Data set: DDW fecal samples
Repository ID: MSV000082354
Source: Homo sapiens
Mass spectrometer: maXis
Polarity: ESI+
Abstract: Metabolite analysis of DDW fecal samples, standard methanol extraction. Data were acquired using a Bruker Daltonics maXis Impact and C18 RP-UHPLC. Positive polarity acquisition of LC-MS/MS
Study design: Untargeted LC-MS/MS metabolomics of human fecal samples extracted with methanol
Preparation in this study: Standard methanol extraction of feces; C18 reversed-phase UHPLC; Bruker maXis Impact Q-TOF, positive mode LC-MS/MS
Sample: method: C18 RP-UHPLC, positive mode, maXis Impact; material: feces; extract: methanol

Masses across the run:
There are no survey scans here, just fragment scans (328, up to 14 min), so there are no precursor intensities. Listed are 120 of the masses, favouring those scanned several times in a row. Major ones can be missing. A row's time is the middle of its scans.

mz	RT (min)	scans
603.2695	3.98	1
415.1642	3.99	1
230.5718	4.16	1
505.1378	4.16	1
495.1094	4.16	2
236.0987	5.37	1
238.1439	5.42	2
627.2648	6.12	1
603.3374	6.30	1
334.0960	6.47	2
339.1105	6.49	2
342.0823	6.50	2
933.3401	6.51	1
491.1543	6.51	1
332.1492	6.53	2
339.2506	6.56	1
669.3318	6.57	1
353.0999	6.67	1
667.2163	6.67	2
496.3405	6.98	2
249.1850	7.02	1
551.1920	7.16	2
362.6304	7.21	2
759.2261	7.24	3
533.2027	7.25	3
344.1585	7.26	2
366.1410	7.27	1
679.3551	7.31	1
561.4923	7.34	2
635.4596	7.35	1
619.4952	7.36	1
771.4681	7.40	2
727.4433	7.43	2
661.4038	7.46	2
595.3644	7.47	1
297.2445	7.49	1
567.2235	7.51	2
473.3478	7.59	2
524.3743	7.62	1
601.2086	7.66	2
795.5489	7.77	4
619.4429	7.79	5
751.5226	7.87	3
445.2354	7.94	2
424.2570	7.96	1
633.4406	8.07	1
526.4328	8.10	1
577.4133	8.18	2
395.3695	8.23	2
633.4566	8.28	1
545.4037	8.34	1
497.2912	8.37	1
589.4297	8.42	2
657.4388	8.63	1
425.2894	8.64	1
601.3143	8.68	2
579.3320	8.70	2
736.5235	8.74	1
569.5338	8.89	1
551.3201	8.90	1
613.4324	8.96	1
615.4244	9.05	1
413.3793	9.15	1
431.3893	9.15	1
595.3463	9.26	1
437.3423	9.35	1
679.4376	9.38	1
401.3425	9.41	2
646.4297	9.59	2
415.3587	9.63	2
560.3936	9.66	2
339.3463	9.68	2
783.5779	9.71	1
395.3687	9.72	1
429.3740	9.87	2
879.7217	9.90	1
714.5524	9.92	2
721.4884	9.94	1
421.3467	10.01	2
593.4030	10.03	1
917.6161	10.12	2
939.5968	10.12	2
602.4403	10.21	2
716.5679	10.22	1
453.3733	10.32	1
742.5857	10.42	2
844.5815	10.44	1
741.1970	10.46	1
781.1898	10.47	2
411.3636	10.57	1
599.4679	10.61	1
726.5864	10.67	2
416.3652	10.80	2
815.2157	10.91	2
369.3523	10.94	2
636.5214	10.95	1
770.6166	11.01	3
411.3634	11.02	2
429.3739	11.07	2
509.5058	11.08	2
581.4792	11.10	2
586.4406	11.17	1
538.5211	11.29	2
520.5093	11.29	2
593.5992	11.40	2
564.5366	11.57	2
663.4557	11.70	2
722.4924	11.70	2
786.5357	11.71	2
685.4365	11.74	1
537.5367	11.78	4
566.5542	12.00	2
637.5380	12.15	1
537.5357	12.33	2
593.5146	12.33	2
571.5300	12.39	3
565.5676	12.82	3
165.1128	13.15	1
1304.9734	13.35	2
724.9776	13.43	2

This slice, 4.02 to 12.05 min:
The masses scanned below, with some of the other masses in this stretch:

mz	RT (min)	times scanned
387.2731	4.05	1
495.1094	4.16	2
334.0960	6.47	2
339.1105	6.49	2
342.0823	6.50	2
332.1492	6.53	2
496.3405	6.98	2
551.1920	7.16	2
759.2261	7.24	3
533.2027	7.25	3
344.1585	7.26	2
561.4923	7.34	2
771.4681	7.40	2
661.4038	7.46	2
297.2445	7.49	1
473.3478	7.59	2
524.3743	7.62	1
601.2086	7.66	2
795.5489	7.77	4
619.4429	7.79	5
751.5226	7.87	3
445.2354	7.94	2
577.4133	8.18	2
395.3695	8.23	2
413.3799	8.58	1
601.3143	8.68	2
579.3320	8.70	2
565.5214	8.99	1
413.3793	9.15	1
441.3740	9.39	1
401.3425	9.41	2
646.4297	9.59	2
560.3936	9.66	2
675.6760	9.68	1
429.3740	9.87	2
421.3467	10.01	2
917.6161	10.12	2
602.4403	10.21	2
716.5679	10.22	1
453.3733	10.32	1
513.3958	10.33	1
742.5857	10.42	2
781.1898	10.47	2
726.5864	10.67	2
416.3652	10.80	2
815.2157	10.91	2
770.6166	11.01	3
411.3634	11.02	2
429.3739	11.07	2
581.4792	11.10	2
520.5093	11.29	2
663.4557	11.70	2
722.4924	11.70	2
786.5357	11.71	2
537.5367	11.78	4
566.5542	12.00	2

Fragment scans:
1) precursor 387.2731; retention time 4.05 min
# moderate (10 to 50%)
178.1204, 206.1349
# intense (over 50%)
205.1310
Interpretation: The ion is C20H36N4NaO2+.
Peaks:
- 205.1310 C10H18N2NaO+
- 178.1204 C9H17NNaO+

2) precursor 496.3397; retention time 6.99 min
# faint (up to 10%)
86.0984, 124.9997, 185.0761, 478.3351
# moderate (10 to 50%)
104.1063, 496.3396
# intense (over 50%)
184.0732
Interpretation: Fragments are those of a lysophosphatidylcholine. Mass fits LPC 16:0, C24H50NO7P, as [M+H]+.
Peaks:
- 496.3396 precursor
- 184.0732 C5H15NO4P+
- 124.9997 C2H6O4P+
- 104.1063 C5H14NO+

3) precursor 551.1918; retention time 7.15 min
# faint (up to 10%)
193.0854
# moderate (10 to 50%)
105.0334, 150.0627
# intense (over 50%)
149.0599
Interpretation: The ion is C30H31O10+. Likely class: Benzene and substituted derivatives.
Peaks:
- 193.0854 C11H13O3+
- 149.0599 C9H9O2+
- 105.0334 C7H5O+

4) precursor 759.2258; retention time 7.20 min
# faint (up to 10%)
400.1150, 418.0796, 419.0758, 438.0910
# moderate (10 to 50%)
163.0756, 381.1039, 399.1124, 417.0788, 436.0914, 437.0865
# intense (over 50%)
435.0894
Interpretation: Ion C27H43N4O19S+; neutral C27H42N4O19S, RDBE 9; structure open.
Peaks:
- 163.0756 C10H11O2+

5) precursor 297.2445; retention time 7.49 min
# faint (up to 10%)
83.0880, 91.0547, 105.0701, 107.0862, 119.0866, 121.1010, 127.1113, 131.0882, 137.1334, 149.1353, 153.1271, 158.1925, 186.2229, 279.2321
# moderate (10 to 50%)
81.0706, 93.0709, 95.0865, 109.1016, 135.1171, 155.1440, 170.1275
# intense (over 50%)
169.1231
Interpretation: The ion is C18H33O3+.
Peaks:
- 279.2321 C18H31O2+ (loss of H2O)
- 169.1231 C10H17O2+
- 155.1440 C10H19O+
- 153.1271 C10H17O+
- 137.1334 C10H17+
- 135.1171 C10H15+
- 127.1113 C8H15O+
- 121.1010 C9H13+
- 119.0866 C9H11+
- 109.1016 C8H13+
- 107.0862 C8H11+
- 105.0701 C8H9+
- 95.0865 C7H11+
- 93.0709 C7H9+
- 91.0547 C7H7+
- 81.0706 C6H9+

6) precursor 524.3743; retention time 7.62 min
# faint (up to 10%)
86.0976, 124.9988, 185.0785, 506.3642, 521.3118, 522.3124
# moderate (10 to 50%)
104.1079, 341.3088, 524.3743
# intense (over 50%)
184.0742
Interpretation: Lipid: LPC 18:0 (C26H54NO7P, [M+H]+).
Peaks:
- 524.3743 precursor
- 341.3088 C24H39N+•
- 184.0742 C5H15NO4P+
- 104.1079 C5H14NO+

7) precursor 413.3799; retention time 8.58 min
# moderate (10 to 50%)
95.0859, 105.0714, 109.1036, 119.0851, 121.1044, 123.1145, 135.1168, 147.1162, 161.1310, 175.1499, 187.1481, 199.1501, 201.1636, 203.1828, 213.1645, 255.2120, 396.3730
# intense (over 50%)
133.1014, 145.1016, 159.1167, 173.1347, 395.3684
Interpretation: The ion is C29H49O+.
Peaks:
- 395.3684 C29H47+ (loss of H2O)
- 255.2120 C19H27+
- 213.1645 C16H21+
- 201.1636 C15H21+
- 187.1481 C14H19+
- 159.1167 C12H15+
- 147.1162 C11H15+
- 145.1016 C11H13+
- 135.1168 C10H15+
- 133.1014 C10H13+
- 119.0851 C9H11+
- 95.0859 C7H11+

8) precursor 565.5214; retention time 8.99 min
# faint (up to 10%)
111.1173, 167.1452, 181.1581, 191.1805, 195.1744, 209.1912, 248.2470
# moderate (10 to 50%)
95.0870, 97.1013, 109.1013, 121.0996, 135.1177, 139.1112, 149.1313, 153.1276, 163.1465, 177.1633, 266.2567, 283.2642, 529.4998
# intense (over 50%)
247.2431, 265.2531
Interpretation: The ion is C36H69O4+.
Peaks:
- 529.4998 C36H65O2+ (loss of 2 H2O)
- 283.2642 C18H35O2+
- 265.2531 C18H33O+
- 247.2431 C18H31+
- 209.1912 C14H25O+
- 195.1744 C13H23O+
- 191.1805 C14H23+
- 181.1581 C12H21O+
- 177.1633 C13H21+
- 153.1276 C10H17O+
- 139.1112 C9H15O+
- 135.1177 C10H15+
- 111.1173 C8H15+
- 109.1013 C8H13+
- 97.1013 C7H13+

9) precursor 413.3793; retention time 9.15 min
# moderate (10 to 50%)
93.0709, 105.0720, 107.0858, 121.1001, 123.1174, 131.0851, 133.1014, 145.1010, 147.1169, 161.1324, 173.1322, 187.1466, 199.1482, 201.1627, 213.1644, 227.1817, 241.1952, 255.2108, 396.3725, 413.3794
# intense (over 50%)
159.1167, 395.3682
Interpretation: The ion is C29H49O+.
Peaks:
- 413.3794 precursor
- 395.3682 C29H47+ (loss of H2O)
- 255.2108 C19H27+
- 241.1952 C18H25+
- 213.1644 C16H21+
- 199.1482 C15H19+
- 173.1322 C13H17+
- 161.1324 C12H17+
- 159.1167 C12H15+
- 147.1169 C11H15+
- 145.1010 C11H13+
- 133.1014 C10H13+
- 131.0851 C10H11+
- 123.1174 C9H15+
- 107.0858 C8H11+
- 93.0709 C7H9+

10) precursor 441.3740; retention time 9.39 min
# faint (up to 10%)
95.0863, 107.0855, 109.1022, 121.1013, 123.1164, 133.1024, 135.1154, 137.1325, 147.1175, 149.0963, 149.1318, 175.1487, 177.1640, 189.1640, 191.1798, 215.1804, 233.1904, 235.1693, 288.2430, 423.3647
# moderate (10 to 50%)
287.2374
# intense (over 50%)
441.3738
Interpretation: [M+H]+ of C30H48O2. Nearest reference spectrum 11-oxo-alpha-amyrin, CC1CCC2(C)CCC3(C)C(=CC(=O)C4C5(C)CCC(O)C(C)(C)C5CCC43C)C2C1C; the fit is partial, so an isomer is as likely.
Peaks:
- 441.3738 precursor
- 423.3647 C30H47O+ (loss of H2O)
- 287.2374 C20H31O+
- 235.1693 C15H23O2+
- 233.1904 C16H25O+
- 215.1804 C16H23+
- 191.1798 C14H23+
- 189.1640 C14H21+
- 177.1640 C13H21+
- 175.1487 C13H19+
- 149.1318 C11H17+
- 149.0963 C10H13O+
- 147.1175 C11H15+
- 137.1325 C10H17+
- 123.1164 C9H15+
- 121.1013 C9H13+
- 109.1022 C8H13+
- 107.0855 C8H11+
- 95.0863 C7H11+

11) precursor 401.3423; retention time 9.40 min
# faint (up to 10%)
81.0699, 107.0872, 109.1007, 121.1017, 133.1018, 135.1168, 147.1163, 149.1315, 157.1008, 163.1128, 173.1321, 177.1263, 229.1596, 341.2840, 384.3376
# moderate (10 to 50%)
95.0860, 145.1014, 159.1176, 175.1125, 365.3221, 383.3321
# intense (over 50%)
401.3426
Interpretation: Ion C27H45O2+, likely [M+H]+ of C27H44O2; structure open. Likely class: Steroids and steroid derivatives.
Peaks:
- 401.3426 precursor
- 383.3321 C27H43O+ (loss of H2O)
- 365.3221 C27H41+ (loss of 2 H2O)
- 341.2840 C24H37O+ (loss of C3H8O)
- 229.1596 C16H21O+
- 175.1125 C12H15O+
- 173.1321 C13H17+
- 163.1128 C11H15O+
- 159.1176 C12H15+
- 157.1008 C12H13+
- 147.1163 C11H15+
- 145.1014 C11H13+
- 135.1168 C10H15+
- 133.1018 C10H13+
- 121.1017 C9H13+
- 109.1007 C8H13+
- 95.0860 C7H11+
- 81.0699 C6H9+
Chance of each structure for C27H44O2 [M+H]+:
- CC(C)CCCC(C)C1CCC2C3CC(O)C4=CC(=O)CCC4(C)C3CCC12C 15%
- CC(C)CCCC(C)C1CCC2C3CCC45OC4C(=O)CCC5(C)C3CCC12C 8%
- CC(C)CCCC(C)C1CCC2C3C(O)CC4=CCC(=O)CC4(C)C3CCC12C 7%
- none of these 70%

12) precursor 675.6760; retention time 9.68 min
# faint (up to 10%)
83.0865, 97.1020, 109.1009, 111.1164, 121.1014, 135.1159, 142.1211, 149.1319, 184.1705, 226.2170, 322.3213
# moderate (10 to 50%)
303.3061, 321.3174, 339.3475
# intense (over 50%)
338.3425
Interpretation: The ion is C44H87N2O2+.
Peaks:
- 338.3425 C22H44NO+
- 321.3174 C22H41O+
- 303.3061 C22H39+
- 226.2170 C14H28NO+
- 184.1705 C11H22NO+
- 149.1319 C11H17+
- 121.1014 C9H13+
- 111.1164 C8H15+
- 109.1009 C8H13+
- 97.1020 C7H13+
- 83.0865 C6H11+

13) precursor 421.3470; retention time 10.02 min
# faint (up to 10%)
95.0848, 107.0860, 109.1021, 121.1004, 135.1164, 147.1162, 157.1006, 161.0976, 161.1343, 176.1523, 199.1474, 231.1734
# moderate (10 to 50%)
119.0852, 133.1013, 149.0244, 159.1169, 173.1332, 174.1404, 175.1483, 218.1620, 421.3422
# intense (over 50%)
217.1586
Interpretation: The ion is C30H45O+.
Peaks:
- 421.3422 precursor
- 231.1734 C16H23O+
- 217.1586 C15H21O+
- 199.1474 C15H19+
- 175.1483 C13H19+
- 174.1404 C13H18+•
- 173.1332 C13H17+
- 159.1169 C12H15+
- 157.1006 C12H13+
- 147.1162 C11H15+
- 135.1164 C10H15+
- 133.1013 C10H13+
- 121.1004 C9H13+
- 119.0852 C9H11+
- 109.1021 C8H13+
- 107.0860 C8H11+
- 95.0848 C7H11+

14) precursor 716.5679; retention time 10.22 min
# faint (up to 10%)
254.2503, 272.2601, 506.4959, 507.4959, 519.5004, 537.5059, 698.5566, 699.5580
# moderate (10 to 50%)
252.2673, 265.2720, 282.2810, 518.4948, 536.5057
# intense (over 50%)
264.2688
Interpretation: Ion C40H78NO9+, likely [M+H]+ of C40H77NO9; structure open.
Peaks:
- 698.5566 C40H76NO8+ (loss of H2O)
- 537.5059 C38H65O+
- 536.5057 C34H66NO3+
- 518.4948 C34H64NO2+
- 507.4959 C37H63+
- 506.4959 C33H64NO2+
- 282.2810 C18H36NO+
- 272.2601 C16H34NO2+
- 264.2688 C18H34N+

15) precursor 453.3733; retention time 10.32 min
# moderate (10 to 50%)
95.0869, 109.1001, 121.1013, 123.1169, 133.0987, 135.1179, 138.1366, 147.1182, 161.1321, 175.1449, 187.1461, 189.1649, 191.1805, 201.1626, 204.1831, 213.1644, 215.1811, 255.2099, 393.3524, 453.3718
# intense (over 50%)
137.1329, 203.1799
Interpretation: The ion is C31H49O2+.
Peaks:
- 453.3718 precursor
- 393.3524 C29H45+ (loss of C2H4O2)
- 255.2099 C19H27+
- 213.1644 C16H21+
- 203.1799 C15H23+
- 191.1805 C14H23+
- 189.1649 C14H21+
- 161.1321 C12H17+
- 137.1329 C10H17+
- 135.1179 C10H15+
- 123.1169 C9H15+
- 121.1013 C9H13+

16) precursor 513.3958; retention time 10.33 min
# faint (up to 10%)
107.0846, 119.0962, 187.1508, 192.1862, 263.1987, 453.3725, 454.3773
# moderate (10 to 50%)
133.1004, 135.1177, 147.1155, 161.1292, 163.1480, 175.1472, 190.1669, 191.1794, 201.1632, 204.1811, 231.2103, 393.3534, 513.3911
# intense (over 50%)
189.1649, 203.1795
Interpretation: The ion is C33H53O4+.
Peaks:
- 513.3911 precursor
- 453.3725 C31H49O2+ (loss of C2H4O2)
- 393.3534 C29H45+
- 231.2103 C17H27+
- 203.1795 C15H23+
- 201.1632 C15H21+
- 191.1794 C14H23+
- 189.1649 C14H21+
- 163.1480 C12H19+
- 135.1177 C10H15+
- 133.1004 C10H13+
- 107.0846 C8H11+

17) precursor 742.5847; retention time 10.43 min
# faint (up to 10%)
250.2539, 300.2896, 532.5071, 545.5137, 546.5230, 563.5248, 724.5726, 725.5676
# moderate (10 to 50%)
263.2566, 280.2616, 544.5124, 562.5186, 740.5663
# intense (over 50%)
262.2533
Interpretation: Ion C42H80NO9+, likely [M+H]+ of C42H79NO9; structure open.
Peaks:
- 724.5726 C42H78NO8+ (loss of H2O)
- 562.5186 C36H68NO3+
- 546.5230 C36H68NO2+
- 544.5124 C36H66NO2+
- 532.5071 C35H66NO2+
- 300.2896 C18H38NO2+
- 262.2533 C18H32N+
- 250.2539 C17H32N+

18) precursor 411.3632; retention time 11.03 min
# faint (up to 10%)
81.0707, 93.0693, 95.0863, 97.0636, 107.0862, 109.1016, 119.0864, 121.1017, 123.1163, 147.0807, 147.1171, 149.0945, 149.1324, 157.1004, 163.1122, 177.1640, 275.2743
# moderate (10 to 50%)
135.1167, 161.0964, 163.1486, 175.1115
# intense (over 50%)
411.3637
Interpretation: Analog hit: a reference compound | CC(C)CCCC(C)C1CCC2C3=CC=C4CC(=O)CCC4(C)C3CCC21C | [M+H]+ | delta +28.0313 | +C2H4. 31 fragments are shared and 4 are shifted. Ion C29H47O+, neutral C29H46O. The scaffold is a hypothesis.
Peaks:
- 411.3637 precursor
- 275.2743 C20H35+
- 177.1640 C13H21+
- 175.1115 C12H15O+
- 163.1486 C12H19+
- 163.1122 C11H15O+
- 161.0964 C11H13O+
- 157.1004 C12H13+
- 149.1324 C11H17+
- 147.1171 C11H15+
- 147.0807 C10H11O+
- 135.1167 C10H15+
- 123.1163 C9H15+
- 121.1017 C9H13+
- 119.0864 C9H11+
- 109.1016 C8H13+
- 107.0862 C8H11+
- 95.0863 C7H11+

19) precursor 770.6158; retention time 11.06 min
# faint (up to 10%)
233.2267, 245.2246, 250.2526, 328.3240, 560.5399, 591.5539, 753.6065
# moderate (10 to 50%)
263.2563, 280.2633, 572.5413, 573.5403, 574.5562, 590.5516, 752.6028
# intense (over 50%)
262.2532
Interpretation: Lipid HexCer 38:2;O3 (C44H83NO9, [M+H]+); chains and positions are not fixed.
Peaks:
- 752.6028 C44H82NO8+ (loss of H2O)
- 590.5516 C38H72NO3+
- 574.5562 C38H72NO2+
- 573.5403 C42H69+
- 572.5413 C38H70NO2+
- 560.5399 C37H70NO2+
- 280.2633 C18H34NO+
- 262.2532 C18H32N+
- 250.2526 C17H32N+
- 233.2267 C17H29+

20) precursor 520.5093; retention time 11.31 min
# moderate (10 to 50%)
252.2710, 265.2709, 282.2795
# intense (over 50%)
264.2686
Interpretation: Cer 18:1;O2/16:0, C34H67NO3, [M+H-H2O]+; ceramide by its class-specific fragments.
Peaks:
- 282.2795 C18H36NO+
- 264.2686 C18H34N+

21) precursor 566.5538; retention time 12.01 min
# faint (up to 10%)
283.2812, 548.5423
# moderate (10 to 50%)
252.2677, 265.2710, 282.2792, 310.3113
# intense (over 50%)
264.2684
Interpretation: Cer 18:1;O2/18:0, C36H71NO3, [M+H]+; ceramide by its class-specific fragments.
Peaks:
- 548.5423 C36H70NO2+ (loss of H2O)
- 310.3113 C20H40NO+
- 282.2792 C18H36NO+
- 264.2684 C18H34N+
- 252.2677 C17H34N+

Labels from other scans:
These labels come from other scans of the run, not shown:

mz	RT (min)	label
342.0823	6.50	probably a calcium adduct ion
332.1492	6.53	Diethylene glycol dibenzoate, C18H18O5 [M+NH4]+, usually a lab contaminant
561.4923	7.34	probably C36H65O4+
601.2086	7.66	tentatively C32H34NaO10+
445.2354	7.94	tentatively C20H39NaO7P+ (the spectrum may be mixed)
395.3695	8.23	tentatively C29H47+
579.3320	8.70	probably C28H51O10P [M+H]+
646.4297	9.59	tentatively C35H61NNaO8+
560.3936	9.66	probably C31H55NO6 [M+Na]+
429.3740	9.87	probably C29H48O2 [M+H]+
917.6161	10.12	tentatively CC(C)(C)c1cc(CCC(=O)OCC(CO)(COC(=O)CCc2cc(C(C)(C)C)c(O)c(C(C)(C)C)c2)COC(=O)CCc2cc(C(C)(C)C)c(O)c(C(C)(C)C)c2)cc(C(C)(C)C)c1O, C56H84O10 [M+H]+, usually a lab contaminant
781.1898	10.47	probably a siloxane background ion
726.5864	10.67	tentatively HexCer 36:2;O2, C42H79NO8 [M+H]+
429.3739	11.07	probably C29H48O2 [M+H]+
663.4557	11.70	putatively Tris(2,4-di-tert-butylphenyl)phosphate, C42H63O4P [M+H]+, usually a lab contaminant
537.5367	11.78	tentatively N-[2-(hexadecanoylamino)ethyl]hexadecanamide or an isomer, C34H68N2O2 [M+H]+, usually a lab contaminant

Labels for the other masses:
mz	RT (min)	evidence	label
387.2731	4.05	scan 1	C20H36N4NaO2+
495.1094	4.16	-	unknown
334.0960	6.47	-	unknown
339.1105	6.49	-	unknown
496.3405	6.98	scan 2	LPC 16:0, C24H50NO7P [M+H]+
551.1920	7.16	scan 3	C30H31O10+
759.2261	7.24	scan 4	C27H43N4O19S+
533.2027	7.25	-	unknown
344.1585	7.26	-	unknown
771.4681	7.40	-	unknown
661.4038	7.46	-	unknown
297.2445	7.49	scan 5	C18H33O3+
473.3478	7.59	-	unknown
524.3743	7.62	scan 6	LPC 18:0, C26H54NO7P [M+H]+
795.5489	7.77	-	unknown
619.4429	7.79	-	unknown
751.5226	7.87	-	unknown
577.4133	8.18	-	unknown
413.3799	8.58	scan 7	C29H49O+
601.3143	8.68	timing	probably [M+Na]+ of the molecule that gives 579.3320 (C28H51O10P)
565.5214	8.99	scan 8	C36H69O4+
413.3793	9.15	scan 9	C29H49O+
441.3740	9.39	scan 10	tentatively 11-oxo-alpha-amyrin or an isomer, C30H48O2 [M+H]+
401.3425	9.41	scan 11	probably C27H44O2 [M+H]+
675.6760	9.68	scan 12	C44H87N2O2+
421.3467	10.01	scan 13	C30H45O+
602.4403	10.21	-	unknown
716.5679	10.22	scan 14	probably C40H77NO9 [M+H]+
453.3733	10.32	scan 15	C31H49O2+
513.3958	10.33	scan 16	C33H53O4+
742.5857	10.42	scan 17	probably C42H79NO9 [M+H]+
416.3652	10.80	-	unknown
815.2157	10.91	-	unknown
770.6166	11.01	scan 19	HexCer 38:2;O3, C44H83NO9 [M+H]+
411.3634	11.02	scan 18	probably C29H46O [M+H]+
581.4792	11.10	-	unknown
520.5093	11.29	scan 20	Cer 18:1;O2/16:0, C34H67NO3 [M+H-H2O]+
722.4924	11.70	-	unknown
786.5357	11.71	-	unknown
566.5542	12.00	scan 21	Cer 18:1;O2/18:0, C36H71NO3 [M+H]+

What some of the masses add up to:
- At 8.70 min, 2 masses probably come from one molecule, C28H51O10P: 579.3320 [M+H]+ and 601.3143 [M+Na]+.